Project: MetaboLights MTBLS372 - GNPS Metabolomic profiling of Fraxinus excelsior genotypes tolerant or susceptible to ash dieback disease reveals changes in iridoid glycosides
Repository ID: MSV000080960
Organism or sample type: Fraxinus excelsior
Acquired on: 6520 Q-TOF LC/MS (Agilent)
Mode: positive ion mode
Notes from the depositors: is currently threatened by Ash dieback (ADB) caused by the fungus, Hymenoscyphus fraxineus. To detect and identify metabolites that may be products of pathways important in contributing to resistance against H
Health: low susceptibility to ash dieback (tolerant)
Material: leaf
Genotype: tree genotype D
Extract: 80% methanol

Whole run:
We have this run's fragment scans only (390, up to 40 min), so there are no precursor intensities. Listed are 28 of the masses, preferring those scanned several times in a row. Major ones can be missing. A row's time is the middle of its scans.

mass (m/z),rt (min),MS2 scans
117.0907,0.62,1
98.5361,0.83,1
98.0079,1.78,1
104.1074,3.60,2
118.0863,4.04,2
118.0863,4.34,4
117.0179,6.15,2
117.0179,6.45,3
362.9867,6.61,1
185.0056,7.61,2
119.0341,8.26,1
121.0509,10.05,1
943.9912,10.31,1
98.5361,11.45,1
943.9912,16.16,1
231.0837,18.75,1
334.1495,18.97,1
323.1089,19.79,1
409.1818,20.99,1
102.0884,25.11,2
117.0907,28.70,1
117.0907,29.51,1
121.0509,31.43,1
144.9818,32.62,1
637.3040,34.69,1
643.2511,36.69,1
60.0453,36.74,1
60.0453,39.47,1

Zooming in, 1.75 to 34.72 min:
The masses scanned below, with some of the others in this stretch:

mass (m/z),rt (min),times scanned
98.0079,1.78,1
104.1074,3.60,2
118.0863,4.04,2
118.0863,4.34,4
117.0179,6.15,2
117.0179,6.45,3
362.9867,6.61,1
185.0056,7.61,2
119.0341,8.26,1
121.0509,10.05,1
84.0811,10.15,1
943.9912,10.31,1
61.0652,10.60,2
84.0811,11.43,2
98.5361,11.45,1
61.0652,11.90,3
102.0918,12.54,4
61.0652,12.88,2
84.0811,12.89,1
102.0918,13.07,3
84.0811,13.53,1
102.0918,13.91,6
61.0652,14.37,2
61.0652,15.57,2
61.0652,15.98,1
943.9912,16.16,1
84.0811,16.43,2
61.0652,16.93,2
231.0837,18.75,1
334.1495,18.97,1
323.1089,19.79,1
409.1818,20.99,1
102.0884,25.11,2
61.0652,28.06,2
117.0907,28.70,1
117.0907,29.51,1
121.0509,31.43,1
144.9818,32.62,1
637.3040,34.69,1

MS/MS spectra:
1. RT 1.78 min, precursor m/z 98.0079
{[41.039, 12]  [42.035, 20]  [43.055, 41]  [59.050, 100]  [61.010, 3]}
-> Formula: undetermined. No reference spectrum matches.

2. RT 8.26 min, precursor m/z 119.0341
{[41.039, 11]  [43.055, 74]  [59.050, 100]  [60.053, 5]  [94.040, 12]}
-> C4H7O4+; most likely C4H6O4 as [M+H]+. No structure assigned. (p = 0.87).
Peak assignments:
- 41.039 C3H5+ (CH2O4 lost)

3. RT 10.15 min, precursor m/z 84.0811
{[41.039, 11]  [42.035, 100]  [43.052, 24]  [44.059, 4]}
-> Best ion formula, uncertain: C5H10N+. Another ion of the same compound would help confirm this.

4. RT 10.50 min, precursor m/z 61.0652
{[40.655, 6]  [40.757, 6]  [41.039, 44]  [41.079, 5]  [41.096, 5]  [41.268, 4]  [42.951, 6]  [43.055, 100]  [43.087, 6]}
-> Ion formula C3H9O+; adduct and structure open. This scan alone may not settle the call. (p = 0.90).
Peak assignments:
- 43.055 C3H7+ (H2O lost)
Structure candidates for C3H8O [M+H]+, most likely first:
- Methoxyethane, CCOC: 25%
- propan-2-ol, CC(C)O: 7%
- 1-propanol, CCCO: 3%
- something else: 65%

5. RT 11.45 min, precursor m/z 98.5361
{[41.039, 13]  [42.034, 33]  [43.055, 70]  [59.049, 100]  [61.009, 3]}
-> Formula: undetermined. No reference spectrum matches.

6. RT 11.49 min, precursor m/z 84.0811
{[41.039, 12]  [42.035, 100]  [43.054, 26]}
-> C5H10N+; most likely C5H9N as [M+H]+. No structure assigned. (p = 0.88). Class: Organonitrogen compounds.
Peak assignments:
- 43.054 C3H7+ (C2H3N lost)
- 42.035 C2H4N+ (C3H6 lost)
- 41.039 C3H5+ (C2H5N lost)
Structure candidates for C5H9N [M+H]+, most likely first:
- Isovaleronitrile, CC(C)CC#N: 21%
- something else: 79%

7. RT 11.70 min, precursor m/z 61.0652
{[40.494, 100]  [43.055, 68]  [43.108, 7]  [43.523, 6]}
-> Best ion formula, uncertain: C3H9O+. This scan alone may not settle the call. Some main peaks are unassigned, so the spectrum may be mixed.

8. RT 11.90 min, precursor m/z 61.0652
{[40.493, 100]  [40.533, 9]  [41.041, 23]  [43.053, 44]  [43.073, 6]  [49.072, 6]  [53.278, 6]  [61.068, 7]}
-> Best ion formula, uncertain: C3H9O+. Some main peaks are unassigned, so the spectrum may be mixed.

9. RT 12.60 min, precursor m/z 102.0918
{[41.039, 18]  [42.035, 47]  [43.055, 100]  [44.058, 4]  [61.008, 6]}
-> Best ion formula, uncertain: C5H12NO+. (p = 0.87).
Peak assignments:
- 43.055 C3H7+ (C2H5NO lost)
- 42.035 C2H4N+ (C3H8O lost)
- 41.039 C3H5+ (C2H7NO lost)

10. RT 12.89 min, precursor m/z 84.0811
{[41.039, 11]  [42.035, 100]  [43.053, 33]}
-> Best ion formula, uncertain: C5H10N+. Another ion of the same compound would help confirm this.

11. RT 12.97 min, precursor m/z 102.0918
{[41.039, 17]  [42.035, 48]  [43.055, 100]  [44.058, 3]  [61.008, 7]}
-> Best ion formula, uncertain: C5H12NO+. (p = 0.87).
Peak assignments:
- 43.055 C3H7+ (C2H5NO lost)
- 42.035 C2H4N+ (C3H8O lost)
- 41.039 C3H5+ (C2H7NO lost)

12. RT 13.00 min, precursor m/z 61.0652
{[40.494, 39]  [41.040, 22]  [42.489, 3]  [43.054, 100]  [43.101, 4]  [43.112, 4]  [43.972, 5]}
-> Best ion formula, uncertain: C3H9O+. (p = 0.55).
Peak assignments:
- 43.054 C3H7+ (H2O lost)
Structure candidates for C3H8O [M+H]+, most likely first:
- propan-2-ol, CC(C)O: 26%
- something else: 74%

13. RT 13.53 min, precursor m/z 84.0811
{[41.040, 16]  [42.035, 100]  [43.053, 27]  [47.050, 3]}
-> C5H10N+; most likely C5H9N as [M+H]+. No structure assigned. (p = 0.88).
Peak assignments:
- 43.053 C3H7+ (C2H3N lost)
- 42.035 C2H4N+ (C3H6 lost)
- 41.040 C3H5+ (C2H5N lost)
Structure candidates for C5H9N [M+H]+, most likely first:
- Isovaleronitrile, CC(C)CC#N: 21%
- something else: 79%

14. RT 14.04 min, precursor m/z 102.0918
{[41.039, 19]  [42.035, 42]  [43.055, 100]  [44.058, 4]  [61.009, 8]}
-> Best ion formula, uncertain: C5H12NO+. (p = 0.87).
Peak assignments:
- 43.055 C3H7+ (C2H5NO lost)
- 42.035 C2H4N+ (C3H8O lost)
- 41.039 C3H5+ (C2H7NO lost)

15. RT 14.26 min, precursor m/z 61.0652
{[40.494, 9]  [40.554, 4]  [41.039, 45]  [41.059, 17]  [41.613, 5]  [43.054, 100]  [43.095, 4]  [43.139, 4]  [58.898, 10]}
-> C3H9O+; most likely C3H8O as [M+H]+. No structure assigned. This scan alone may not settle the call. (p = 0.72).
Peak assignments:
- 43.054 C3H7+ (H2O lost)
Structure candidates for C3H8O [M+H]+, most likely first:
- Methoxyethane, CCOC: 28%
- propan-2-ol, CC(C)O: 12%
- 1-propanol, CCCO: 5%
- something else: 55%

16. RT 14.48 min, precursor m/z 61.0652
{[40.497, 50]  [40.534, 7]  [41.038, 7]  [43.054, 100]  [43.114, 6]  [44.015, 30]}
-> Best ion formula, uncertain: C3H9O+. This scan alone may not settle the call. (p = 0.75).
Peak assignments:
- 43.054 C3H7+ (H2O lost)
Structure candidates for C3H8O [M+H]+, most likely first:
- propan-2-ol, CC(C)O: 19%
- Methoxyethane, CCOC: 3%
- something else: 78%

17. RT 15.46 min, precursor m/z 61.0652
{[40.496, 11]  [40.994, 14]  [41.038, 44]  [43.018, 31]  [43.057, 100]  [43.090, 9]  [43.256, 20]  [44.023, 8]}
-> Best ion formula, uncertain: C3H9O+. This scan alone may not settle the call.

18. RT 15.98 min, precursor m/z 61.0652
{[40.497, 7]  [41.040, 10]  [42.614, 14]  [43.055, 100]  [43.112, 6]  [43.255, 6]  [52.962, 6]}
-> Best ion formula, uncertain: C3H9O+. (p = 0.54).
Peak assignments:
- 43.055 C3H7+ (H2O lost)
Structure candidates for C3H8O [M+H]+, most likely first:
- Methoxyethane, CCOC: 26%
- something else: 74%

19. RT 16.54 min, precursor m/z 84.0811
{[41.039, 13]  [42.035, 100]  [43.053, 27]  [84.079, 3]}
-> C5H10N+; most likely C5H9N as [M+H]+. No structure assigned. (p = 0.88). Class: Organonitrogen compounds.
Peak assignments:
- 43.053 C3H7+ (C2H3N lost)
- 42.035 C2H4N+ (C3H6 lost)
- 41.039 C3H5+ (C2H5N lost)
Structure candidates for C5H9N [M+H]+, most likely first:
- Isovaleronitrile, CC(C)CC#N: 21%
- something else: 79%

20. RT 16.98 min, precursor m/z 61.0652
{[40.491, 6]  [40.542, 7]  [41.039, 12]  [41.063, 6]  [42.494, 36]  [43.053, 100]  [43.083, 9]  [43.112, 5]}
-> C3H9O+; most likely C3H8O as [M+H]+. No structure assigned. This scan alone may not settle the call. (p = 0.71).
Peak assignments:
- 43.053 C3H7+ (H2O lost)
Structure candidates for C3H8O [M+H]+, most likely first:
- Methoxyethane, CCOC: 26%
- propan-2-ol, CC(C)O: 15%
- 1-propanol, CCCO: 7%
- something else: 52%

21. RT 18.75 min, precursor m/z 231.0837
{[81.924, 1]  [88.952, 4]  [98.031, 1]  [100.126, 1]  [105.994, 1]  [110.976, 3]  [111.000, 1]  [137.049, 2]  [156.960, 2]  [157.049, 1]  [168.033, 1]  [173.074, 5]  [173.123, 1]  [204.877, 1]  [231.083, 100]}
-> Best ion formula, uncertain: C8H16NaO6+. Another ion of the same compound would help confirm this.

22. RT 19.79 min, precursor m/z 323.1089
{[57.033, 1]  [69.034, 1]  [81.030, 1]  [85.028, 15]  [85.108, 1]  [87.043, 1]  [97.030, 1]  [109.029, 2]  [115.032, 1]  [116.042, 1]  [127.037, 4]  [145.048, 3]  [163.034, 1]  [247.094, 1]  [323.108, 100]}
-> Tentatively Salidroside, OCC1OC(OCCc2ccc(O)cc2)C(O)C(O)C1O or a related isomer (C14H20O7, [M+Na]+). Another ion of the same compound would help confirm this. (p = 0.62).
Peak assignments:
- 323.108 precursor
- 247.094 C12H16NaO4+ (C2H4O3 lost)
- 145.048 C4H10NaO4+
- 127.037 C4H8NaO3+
- 109.029 C6H5O2+
- 87.043 C4H7O2+
- 85.028 C4H5O2+
- 81.030 C3H6NaO+
- 69.034 C4H5O+
- 57.033 C3H5O+

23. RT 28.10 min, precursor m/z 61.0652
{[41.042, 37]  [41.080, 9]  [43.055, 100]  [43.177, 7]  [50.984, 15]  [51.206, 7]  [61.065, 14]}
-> Best ion formula, uncertain: C3H9O+. (p = 0.51).
Peak assignments:
- 61.065 precursor
- 43.055 C3H7+ (H2O lost)
Structure candidates for C3H8O [M+H]+, most likely first:
- propan-2-ol, CC(C)O: 26%
- something else: 74%

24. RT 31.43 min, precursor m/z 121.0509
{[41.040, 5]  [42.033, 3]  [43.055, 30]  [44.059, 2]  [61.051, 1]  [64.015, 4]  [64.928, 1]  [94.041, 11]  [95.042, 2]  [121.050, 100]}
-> Best ion formula, uncertain: C5H5N4+. This spectrum alone may not be enough to confirm it.

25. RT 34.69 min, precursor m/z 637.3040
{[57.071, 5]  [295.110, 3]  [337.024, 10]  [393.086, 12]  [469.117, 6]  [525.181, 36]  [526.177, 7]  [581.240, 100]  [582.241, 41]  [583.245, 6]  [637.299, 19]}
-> Best ion formula, uncertain: C33H51O8P2+. (p = 0.58).
Peak assignments:
- 637.299 precursor
- 581.240 C29H43O8P2+ (C4H8 lost)
- 525.181 C25H35O8P2+
- 469.117 C21H27O8P2+
- 393.086 C15H23O8P2+
Structure candidates for C33H50O8P2 [M+H]+, most likely first:
- CC(C)(C)c1ccc(OP2(=O)OCC3(CO2)COP(=O)(Oc2ccc(C(C)(C)C)cc2C(C)(C)C)OC3)c(C(C)(C)C)c1: 47%
- something else: 53%

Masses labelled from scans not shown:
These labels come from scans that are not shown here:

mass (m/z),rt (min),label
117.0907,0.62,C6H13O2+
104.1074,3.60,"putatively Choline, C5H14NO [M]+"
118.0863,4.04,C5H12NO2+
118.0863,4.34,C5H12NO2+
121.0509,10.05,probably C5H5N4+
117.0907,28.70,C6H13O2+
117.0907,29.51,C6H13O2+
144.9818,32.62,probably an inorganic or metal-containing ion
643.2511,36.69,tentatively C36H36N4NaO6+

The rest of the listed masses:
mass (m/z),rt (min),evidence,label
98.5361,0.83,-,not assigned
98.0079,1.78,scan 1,not assigned
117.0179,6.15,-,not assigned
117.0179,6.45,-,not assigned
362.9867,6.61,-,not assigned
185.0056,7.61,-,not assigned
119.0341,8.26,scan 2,probably C4H6O4 [M+H]+
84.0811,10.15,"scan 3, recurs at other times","tentatively C5H10N+ (perhaps background, or a peak's tail)"
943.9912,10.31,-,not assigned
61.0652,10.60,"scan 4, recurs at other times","probably C3H9O+ (perhaps background, or a peak's tail)"
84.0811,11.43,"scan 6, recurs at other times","probably C5H9N [M+H]+ (perhaps background, or a peak's tail)"
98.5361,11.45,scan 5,not assigned
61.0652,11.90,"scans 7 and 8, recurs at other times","tentatively C3H9O+ (the spectrum may be mixed) (perhaps background, or a peak's tail)"
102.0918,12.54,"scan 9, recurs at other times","tentatively C5H12NO+ (perhaps background, or a peak's tail)"
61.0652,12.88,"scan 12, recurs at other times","tentatively C3H9O+ (perhaps background, or a peak's tail)"
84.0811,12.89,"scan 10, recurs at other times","tentatively C5H10N+ (perhaps background, or a peak's tail)"
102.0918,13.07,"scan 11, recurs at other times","tentatively C5H12NO+ (perhaps background, or a peak's tail)"
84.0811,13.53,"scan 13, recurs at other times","probably C5H9N [M+H]+ (perhaps background, or a peak's tail)"
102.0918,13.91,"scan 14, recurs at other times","tentatively C5H12NO+ (perhaps background, or a peak's tail)"
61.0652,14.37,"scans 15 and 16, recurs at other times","probably C3H8O [M+H]+ (perhaps background, or a peak's tail)"
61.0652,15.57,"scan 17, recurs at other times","tentatively C3H9O+ (perhaps background, or a peak's tail)"
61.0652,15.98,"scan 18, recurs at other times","tentatively C3H9O+ (perhaps background, or a peak's tail)"
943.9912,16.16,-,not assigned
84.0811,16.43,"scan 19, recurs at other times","probably C5H9N [M+H]+ (perhaps background, or a peak's tail)"
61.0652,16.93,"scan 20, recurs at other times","probably C3H8O [M+H]+ (perhaps background, or a peak's tail)"
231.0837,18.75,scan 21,tentatively C8H16NaO6+
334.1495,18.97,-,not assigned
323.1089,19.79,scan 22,"tentatively Salidroside or an isomer, C14H20O7 [M+Na]+"
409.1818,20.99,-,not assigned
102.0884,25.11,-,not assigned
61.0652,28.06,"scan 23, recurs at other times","tentatively C3H9O+ (perhaps background, or a peak's tail)"
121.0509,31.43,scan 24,tentatively C5H5N4+
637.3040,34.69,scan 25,tentatively C33H51O8P2+
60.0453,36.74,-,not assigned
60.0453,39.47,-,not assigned